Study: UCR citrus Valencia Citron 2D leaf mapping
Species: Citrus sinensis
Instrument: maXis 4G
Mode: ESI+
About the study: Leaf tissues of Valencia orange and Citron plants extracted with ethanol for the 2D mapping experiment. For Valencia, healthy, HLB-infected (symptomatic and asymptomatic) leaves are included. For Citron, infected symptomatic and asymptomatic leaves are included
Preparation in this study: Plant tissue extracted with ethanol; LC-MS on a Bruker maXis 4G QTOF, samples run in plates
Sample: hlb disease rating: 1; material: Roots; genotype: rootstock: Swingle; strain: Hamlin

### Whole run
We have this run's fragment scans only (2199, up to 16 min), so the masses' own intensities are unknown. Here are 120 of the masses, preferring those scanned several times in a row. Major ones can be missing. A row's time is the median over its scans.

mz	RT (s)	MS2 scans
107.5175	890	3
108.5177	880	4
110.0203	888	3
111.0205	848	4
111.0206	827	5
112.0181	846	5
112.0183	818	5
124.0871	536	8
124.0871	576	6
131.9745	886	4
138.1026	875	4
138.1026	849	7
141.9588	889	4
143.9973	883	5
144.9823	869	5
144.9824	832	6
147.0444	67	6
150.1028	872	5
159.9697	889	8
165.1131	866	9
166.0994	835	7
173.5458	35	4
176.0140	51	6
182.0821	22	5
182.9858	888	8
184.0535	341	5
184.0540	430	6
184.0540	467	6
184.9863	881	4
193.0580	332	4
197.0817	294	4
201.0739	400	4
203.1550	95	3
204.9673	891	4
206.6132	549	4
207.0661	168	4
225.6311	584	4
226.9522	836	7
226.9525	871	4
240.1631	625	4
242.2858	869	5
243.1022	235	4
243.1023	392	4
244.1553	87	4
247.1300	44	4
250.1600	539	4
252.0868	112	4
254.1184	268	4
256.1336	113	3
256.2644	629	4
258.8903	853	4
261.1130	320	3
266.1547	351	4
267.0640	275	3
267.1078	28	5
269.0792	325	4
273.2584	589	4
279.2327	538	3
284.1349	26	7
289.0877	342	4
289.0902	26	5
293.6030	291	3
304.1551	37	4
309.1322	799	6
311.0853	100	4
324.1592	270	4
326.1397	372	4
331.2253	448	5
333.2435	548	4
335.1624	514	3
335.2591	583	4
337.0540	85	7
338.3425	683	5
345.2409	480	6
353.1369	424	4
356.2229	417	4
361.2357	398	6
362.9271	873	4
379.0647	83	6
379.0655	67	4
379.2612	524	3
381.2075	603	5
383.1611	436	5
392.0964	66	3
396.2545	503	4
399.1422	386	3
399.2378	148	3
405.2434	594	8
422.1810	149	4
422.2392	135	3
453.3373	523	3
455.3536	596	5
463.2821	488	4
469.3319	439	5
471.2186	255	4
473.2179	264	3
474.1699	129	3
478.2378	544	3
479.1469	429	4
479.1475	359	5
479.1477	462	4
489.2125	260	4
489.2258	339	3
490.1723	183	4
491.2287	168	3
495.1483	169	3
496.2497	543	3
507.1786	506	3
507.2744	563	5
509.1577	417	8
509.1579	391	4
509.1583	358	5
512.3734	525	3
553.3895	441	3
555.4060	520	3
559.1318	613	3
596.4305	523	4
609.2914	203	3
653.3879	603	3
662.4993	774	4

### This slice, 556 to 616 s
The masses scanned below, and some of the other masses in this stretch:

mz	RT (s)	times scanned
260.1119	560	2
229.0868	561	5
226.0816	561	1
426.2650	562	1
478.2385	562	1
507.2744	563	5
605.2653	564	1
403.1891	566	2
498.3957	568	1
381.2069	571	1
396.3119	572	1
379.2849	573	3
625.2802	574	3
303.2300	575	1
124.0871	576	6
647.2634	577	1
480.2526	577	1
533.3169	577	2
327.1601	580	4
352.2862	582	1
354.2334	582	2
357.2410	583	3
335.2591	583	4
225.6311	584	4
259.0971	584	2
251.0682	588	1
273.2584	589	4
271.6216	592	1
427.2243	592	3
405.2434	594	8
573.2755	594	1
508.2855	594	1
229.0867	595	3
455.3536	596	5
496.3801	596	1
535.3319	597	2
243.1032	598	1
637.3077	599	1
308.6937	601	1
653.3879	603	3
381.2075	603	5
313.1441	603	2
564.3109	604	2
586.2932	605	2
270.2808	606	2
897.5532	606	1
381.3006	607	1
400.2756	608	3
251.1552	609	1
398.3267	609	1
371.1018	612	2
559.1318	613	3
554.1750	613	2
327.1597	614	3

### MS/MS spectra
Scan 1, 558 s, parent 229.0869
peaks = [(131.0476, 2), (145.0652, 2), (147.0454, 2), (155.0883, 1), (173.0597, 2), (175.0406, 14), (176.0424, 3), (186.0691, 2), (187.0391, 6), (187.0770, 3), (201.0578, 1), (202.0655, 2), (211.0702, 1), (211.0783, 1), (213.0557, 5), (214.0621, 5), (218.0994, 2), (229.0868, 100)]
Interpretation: Ion formula C14H13O3+; adduct and structure open.
Peak formulas, by exact mass: 229.0868 = C14H13O3+ (precursor); 213.0557 = C13H9O3+ loss of CH4; 187.0770 = C12H11O2+ loss of C2H2O; 187.0391 = C11H7O3+ loss of C3H6; 175.0406 = C10H7O3+ loss of C4H6; 173.0597 = C11H9O2+ loss of C3H4O; 147.0454 = C9H7O2+ loss of C5H6O; 145.0652 = C10H9O+ loss of C4H4O2

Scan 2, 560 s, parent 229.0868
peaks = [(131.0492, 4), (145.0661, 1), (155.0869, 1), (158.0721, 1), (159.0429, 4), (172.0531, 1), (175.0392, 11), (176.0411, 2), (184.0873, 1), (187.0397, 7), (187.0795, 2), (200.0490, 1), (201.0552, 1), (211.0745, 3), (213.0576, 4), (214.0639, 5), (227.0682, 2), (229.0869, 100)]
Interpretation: Ion formula C14H13O3+; adduct and structure open.
Peak formulas, by exact mass: 229.0869 = C14H13O3+ (precursor); 211.0745 = C14H11O2+ loss of H2O; 201.0552 = C12H9O3+ loss of C2H4; 187.0397 = C11H7O3+ loss of C3H6; 175.0392 = C10H7O3+ loss of C4H6; 159.0429 = C10H7O2+ loss of C4H6O; 155.0869 = C12H11+ loss of C2H2O3; 145.0661 = C10H9O+ loss of C4H4O2; 131.0492 = C9H7O+ loss of C5H6O2

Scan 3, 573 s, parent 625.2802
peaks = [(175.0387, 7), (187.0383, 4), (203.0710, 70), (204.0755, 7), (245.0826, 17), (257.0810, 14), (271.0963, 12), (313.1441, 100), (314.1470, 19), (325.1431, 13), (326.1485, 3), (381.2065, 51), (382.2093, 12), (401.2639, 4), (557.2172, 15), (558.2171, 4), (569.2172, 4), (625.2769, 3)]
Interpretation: Ion formula C38H41O8+; adduct and structure open. Likely class: Coumarins and derivatives.
Peak formulas, by exact mass: 625.2769 = C38H41O8+ (precursor); 569.2172 = C34H33O8+ loss of C4H8; 557.2172 = C33H33O8+ loss of C5H8; 381.2065 = C24H29O4+; 325.1431 = C20H21O4+; 313.1441 = C19H21O4+; 271.0963 = C16H15O4+; 257.0810 = C15H13O4+; 245.0826 = C14H13O4+; 203.0710 = C12H11O3+; 187.0383 = C11H7O3+; 175.0387 = C10H7O3+

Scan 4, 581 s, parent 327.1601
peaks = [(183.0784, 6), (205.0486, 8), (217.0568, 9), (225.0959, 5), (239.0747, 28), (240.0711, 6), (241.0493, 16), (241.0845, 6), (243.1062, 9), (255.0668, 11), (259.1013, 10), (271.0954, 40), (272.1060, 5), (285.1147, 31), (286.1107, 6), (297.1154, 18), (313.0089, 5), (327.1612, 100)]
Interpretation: Ion formula probably C20H23O4+.

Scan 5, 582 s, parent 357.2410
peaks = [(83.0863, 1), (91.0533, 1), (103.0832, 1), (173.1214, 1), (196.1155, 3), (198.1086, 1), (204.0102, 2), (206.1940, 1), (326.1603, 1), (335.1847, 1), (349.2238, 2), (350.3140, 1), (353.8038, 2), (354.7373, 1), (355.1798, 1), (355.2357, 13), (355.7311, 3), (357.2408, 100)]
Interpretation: Ion formula C21H34NaO3+; adduct and structure open. This ion alone may not settle the call.

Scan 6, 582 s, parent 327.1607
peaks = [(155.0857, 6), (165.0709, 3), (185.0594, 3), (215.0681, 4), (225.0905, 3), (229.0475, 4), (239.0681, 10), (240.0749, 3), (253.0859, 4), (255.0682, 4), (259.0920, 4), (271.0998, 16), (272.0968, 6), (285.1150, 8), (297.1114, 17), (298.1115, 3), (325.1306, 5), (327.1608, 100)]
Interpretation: Ion formula C20H23O4+; adduct and structure open. This scan alone may not settle the call.

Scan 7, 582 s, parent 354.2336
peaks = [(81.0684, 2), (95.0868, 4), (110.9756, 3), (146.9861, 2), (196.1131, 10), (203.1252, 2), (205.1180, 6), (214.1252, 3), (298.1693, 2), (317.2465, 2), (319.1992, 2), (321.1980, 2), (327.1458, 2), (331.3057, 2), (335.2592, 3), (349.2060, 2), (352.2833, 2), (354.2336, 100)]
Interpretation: Mass differences fit H2O + NH3 to 319.1992, C4H8 to 298.1693. By mass alone: 95.0868 C7H11+.

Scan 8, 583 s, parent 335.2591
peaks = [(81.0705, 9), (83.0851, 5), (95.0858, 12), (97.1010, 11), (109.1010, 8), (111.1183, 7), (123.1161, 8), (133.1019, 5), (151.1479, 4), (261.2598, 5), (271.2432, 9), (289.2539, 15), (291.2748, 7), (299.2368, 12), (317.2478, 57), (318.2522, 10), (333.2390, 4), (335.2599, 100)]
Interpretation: Ion formula C21H35O3+; adduct and structure open.
Peak formulas, by exact mass: 335.2599 = C21H35O3+ (precursor); 317.2478 = C21H33O2+ loss of H2O; 299.2368 = C21H31O+ loss of 2 H2O; 289.2539 = C20H33O+ loss of CH2O2; 271.2432 = C20H31+ loss of CH2O2 + H2O; 261.2598 = C19H33+ loss of C2H2O3; 151.1479 = C11H19+ loss of C10H16O3; 133.1019 = C10H13+; 123.1161 = C9H15+; 111.1183 = C8H15+; 109.1010 = C8H13+; 97.1010 = C7H13+; 95.0858 = C7H11+; 83.0851 = C6H11+; 81.0705 = C6H9+

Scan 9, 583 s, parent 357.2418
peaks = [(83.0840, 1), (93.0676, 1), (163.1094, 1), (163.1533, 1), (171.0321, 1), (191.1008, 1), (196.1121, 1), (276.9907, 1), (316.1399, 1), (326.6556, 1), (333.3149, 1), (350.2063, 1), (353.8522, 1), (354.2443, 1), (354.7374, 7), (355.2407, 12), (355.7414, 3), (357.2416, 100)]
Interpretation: Ion formula C21H34NaO3+; adduct and structure open. This ion alone may not settle the call.

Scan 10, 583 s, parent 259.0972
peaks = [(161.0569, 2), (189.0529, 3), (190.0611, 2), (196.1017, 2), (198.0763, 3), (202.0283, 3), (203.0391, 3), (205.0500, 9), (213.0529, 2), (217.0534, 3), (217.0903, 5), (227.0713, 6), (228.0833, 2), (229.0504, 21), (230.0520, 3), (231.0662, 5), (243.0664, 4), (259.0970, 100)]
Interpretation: Ion formula C15H15O4+; adduct and structure open. This scan alone may not settle the call.
Peak formulas, by exact mass: 259.0970 = C15H15O4+ (precursor); 243.0664 = C14H11O4+ loss of CH4; 231.0662 = C13H11O4+ loss of C2H4; 229.0504 = C13H9O4+ loss of C2H6; 227.0713 = C14H11O3+ loss of CH4O; 213.0529 = C13H9O3+ loss of C2H6O; 205.0500 = C11H9O4+ loss of C4H6
Possible structures for C15H14O4 [M+H]+ (probability): 5-Methoxyseselin, COc1cc2c(c3oc(=O)ccc13)C=CC(C)(C)O2, p=0.14; 3-methoxy-8,8-dimethylpyrano[2,3-f]chromen-2-one, COc1cc2ccc3c(c2oc1=O)C=CC(C)(C)O3, p=0.07; Alloxanthoxyletin, COc1cc2oc(=O)ccc2c2c1C=CC(C)(C)O2, p=0.06; Xanthoxyletin, COc1c2c(cc3oc(=O)ccc13)OC(C)(C)C=C2, p=0.05; 5-methoxy-2,2-dimethylpyrano[3,2-h]chromen-9-one, COc1cc2ccc(=O)oc2c2c1C=CC(C)(C)O2, p=0.04; other, p=0.64

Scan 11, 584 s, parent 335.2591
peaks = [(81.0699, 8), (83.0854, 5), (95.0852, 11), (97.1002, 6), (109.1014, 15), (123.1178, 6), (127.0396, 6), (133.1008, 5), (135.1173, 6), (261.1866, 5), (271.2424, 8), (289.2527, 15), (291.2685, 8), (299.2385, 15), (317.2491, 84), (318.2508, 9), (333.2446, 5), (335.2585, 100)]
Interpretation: Ion formula C21H35O3+; adduct and structure open.
Peak formulas, by exact mass: 335.2585 = C21H35O3+ (precursor); 317.2491 = C21H33O2+ loss of H2O; 299.2385 = C21H31O+ loss of 2 H2O; 291.2685 = C20H35O+ loss of CO2; 289.2527 = C20H33O+ loss of CH2O2; 271.2424 = C20H31+ loss of CH2O2 + H2O; 261.1866 = C17H25O2+ loss of C4H10O; 135.1173 = C10H15+; 133.1008 = C10H13+; 127.0396 = C6H7O3+; 123.1178 = C9H15+; 109.1014 = C8H13+; 97.1002 = C7H13+; 95.0852 = C7H11+; 83.0854 = C6H11+; 81.0699 = C6H9+

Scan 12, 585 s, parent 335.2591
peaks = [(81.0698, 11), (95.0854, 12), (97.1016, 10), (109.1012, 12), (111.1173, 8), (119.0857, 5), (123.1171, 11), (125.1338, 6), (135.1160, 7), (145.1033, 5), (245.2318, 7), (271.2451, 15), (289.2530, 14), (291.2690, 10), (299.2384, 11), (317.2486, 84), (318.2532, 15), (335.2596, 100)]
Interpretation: Ion formula C21H35O3+; adduct and structure open.
Peak formulas, by exact mass: 335.2596 = C21H35O3+ (precursor); 317.2486 = C21H33O2+ loss of H2O; 299.2384 = C21H31O+ loss of 2 H2O; 291.2690 = C20H35O+ loss of CO2; 289.2530 = C20H33O+ loss of CH2O2; 135.1160 = C10H15+; 125.1338 = C9H17+; 123.1171 = C9H15+; 119.0857 = C9H11+; 111.1173 = C8H15+; 109.1012 = C8H13+; 97.1016 = C7H13+; 95.0854 = C7H11+; 81.0698 = C6H9+

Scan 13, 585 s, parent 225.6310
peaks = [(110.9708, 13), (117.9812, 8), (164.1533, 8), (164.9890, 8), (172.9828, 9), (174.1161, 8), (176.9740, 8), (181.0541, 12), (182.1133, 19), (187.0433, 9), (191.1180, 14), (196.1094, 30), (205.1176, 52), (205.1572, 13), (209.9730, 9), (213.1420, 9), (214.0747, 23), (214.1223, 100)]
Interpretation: Unknown.

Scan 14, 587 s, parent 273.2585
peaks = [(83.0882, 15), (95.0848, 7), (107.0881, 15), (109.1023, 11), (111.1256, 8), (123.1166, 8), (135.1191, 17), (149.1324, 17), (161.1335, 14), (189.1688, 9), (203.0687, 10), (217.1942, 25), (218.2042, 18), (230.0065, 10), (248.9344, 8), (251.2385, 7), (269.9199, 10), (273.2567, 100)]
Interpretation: Ion formula C20H33+; adduct and structure open.

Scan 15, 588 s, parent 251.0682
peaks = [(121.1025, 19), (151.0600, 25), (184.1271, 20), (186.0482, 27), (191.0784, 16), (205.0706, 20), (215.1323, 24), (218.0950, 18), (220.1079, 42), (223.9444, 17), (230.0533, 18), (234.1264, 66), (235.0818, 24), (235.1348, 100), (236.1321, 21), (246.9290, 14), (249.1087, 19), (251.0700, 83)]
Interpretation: Ion formula probably C14H12NaO3+. This ion alone may not settle the call.

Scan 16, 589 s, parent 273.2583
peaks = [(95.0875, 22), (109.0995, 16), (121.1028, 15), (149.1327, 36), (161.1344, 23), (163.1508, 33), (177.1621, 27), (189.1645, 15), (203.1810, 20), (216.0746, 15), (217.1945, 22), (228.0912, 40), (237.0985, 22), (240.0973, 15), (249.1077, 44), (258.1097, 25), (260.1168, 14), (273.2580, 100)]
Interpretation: Ion formula probably C20H33+. Some main peaks are unassigned, so the spectrum may be mixed.

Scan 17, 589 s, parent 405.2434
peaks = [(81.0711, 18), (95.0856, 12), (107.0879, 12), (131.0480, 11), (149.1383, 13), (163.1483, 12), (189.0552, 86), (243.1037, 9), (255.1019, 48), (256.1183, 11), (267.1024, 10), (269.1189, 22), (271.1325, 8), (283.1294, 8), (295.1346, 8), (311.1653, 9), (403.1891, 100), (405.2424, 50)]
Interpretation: By mass alone: 163.1483 C12H19+, 149.1383 C5H17N4O+, 95.0856 C7H11+, 81.0711 C6H9+.

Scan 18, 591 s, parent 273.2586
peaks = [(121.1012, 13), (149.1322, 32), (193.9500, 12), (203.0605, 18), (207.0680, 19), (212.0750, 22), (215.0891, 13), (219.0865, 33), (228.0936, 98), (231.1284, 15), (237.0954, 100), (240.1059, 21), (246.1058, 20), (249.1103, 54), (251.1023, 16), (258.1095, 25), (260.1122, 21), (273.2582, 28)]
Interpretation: Ion formula C20H33+; adduct and structure open. This scan alone may not settle the call. Some main peaks are unassigned, so the spectrum may be mixed.

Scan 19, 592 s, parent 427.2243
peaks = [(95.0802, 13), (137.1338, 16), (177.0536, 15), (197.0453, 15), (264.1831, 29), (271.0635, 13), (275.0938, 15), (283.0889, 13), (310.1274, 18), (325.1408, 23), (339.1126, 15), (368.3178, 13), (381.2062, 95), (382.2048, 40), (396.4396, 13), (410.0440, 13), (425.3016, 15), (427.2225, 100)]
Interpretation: Mass differences fit CH3NO to 382.2048. By mass alone: 137.1338 C10H17+.

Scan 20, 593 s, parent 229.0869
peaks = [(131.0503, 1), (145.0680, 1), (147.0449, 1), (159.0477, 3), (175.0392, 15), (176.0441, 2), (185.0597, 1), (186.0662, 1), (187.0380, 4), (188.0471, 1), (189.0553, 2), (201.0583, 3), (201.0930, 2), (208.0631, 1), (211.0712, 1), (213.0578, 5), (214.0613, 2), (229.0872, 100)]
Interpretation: Likely formula C14H12O3 ([M+H]+, ion C14H13O3+).
Peak formulas, by exact mass: 229.0872 = C14H13O3+ (precursor); 201.0930 = C13H13O2+ loss of CO; 189.0553 = C11H9O3+ loss of C3H4; 187.0380 = C11H7O3+ loss of C3H6; 185.0597 = C12H9O2+ loss of C2H4O; 175.0392 = C10H7O3+ loss of C4H6; 147.0449 = C9H7O2+ loss of C5H6O; 131.0503 = C9H7O+ loss of C5H6O2
Possible structures for C14H12O3 [M+H]+ (probability): Seselin, CC1(C)C=Cc2c(ccc3ccc(=O)oc23)O1, p=0.10; Xanthyletin, CC1(C)C=Cc2cc3ccc(=O)oc3cc2O1, p=0.10; other, p=0.80

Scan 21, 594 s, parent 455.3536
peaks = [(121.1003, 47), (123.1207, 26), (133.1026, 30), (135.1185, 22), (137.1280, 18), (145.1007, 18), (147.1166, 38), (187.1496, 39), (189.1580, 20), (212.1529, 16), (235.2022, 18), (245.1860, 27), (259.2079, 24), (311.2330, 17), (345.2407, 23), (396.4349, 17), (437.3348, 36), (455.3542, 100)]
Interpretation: Ion formula probably C30H47O3+. Some main peaks are unassigned, so the spectrum may be mixed.

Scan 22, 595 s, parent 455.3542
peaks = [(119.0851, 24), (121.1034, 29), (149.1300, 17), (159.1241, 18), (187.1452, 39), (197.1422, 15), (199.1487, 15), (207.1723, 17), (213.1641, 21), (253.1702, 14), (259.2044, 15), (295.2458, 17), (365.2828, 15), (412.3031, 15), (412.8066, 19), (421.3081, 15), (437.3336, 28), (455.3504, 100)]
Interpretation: Ion formula probably C30H47O3+. This scan alone may not settle the call. Some main peaks are unassigned, so the spectrum may be mixed.

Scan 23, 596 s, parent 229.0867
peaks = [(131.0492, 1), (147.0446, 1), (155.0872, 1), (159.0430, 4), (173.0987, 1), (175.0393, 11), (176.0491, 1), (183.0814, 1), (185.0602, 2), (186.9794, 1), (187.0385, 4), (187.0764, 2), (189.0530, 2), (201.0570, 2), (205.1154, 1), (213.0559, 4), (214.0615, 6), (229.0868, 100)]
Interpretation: Ion formula C14H13O3+; adduct and structure open.
Peak formulas, by exact mass: 229.0868 = C14H13O3+ (precursor); 213.0559 = C13H9O3+ loss of CH4; 187.0764 = C12H11O2+ loss of C2H2O; 187.0385 = C11H7O3+ loss of C3H6; 185.0602 = C12H9O2+ loss of C2H4O; 183.0814 = C13H11O+ loss of CH2O2; 175.0393 = C10H7O3+ loss of C4H6; 159.0430 = C10H7O2+ loss of C4H6O; 147.0446 = C9H7O2+ loss of C5H6O; 131.0492 = C9H7O+ loss of C5H6O2

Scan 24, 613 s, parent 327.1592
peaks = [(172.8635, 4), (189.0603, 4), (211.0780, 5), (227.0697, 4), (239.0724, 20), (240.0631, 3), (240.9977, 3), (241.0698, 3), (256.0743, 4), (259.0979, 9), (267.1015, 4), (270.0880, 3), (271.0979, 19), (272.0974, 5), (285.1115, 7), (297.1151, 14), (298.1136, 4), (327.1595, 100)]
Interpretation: Ion formula C20H23O4+; adduct and structure open.
Peak formulas, by exact mass: 327.1595 = C20H23O4+ (precursor); 297.1151 = C18H17O4+ loss of C2H6; 285.1115 = C17H17O4+ loss of C3H6; 271.0979 = C16H15O4+ loss of C4H8; 267.1015 = C17H15O3+ loss of C3H8O; 259.0979 = C15H15O4+ loss of C5H8; 239.0724 = C15H11O3+ loss of C5H12O; 227.0697 = C14H11O3+ loss of C6H12O
Possible structures for C20H22O4 [M+H]+ (probability): COc1cc(C=Cc2cc(O)c(CC=C(C)C)c(O)c2)ccc1O, p=0.10; COc1ccc(C=Cc2cc(O)c(CC=C(C)C)c(O)c2)cc1O, p=0.07; Dentatin, C=CC(C)(C)c1c2c(c(OC)c3ccc(=O)oc13)C=CC(C)(C)O2, p=0.03; other, p=0.80

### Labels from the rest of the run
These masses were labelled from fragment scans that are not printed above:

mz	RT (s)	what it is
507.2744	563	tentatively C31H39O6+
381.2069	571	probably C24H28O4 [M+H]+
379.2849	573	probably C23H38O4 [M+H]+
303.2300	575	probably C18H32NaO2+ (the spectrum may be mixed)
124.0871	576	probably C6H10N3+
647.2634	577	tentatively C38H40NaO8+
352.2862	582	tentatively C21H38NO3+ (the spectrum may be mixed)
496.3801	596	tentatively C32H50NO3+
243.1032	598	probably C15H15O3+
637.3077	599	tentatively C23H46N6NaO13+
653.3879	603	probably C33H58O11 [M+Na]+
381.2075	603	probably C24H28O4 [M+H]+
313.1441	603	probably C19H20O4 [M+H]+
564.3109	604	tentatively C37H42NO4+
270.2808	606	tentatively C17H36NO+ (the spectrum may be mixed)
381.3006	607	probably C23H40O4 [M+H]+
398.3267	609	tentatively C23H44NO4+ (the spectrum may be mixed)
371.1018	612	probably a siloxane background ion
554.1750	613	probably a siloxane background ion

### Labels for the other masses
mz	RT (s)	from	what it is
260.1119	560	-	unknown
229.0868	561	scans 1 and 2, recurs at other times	C14H13O3+ (perhaps background, or a peak's tail)
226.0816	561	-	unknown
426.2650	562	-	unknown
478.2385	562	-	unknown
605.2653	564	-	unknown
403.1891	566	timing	probably [M+Na]+ of the molecule that gives 381.2069 (C24H28O4)
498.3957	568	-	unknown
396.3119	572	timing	probably [M+NH4]+ of the molecule that gives 379.2849 (C23H38O4)
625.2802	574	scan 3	C38H41O8+
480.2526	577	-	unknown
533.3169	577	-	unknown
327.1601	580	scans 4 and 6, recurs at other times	tentatively C20H23O4+ (perhaps background, or a peak's tail)
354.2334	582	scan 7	unknown
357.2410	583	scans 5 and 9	probably C21H34NaO3+
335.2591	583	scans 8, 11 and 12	C21H35O3+
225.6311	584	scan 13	unknown
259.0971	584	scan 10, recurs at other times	probably C15H15O4+ (perhaps background, or a peak's tail)
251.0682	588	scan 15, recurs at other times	tentatively C14H12NaO3+ (perhaps background, or a peak's tail)
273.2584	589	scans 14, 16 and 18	probably C20H33+
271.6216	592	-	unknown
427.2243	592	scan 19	unknown
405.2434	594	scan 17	unknown
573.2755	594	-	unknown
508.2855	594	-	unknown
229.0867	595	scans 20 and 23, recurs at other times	probably C14H12O3 [M+H]+ (perhaps background, or a peak's tail)
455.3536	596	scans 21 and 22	tentatively C30H47O3+ (the spectrum may be mixed)
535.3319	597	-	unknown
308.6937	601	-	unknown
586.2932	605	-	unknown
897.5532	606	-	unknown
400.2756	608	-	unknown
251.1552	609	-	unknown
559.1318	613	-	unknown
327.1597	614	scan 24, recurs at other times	C20H23O4+ (perhaps background, or a peak's tail)

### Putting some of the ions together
- At 571 s, 2 masses probably come from one molecule, C24H28O4: 381.2069 [M+H]+ and 403.1891 [M+Na]+.
- At 573 s, 2 masses probably come from one molecule, C23H38O4: 379.2849 [M+H]+ and 396.3119 [M+NH4]+.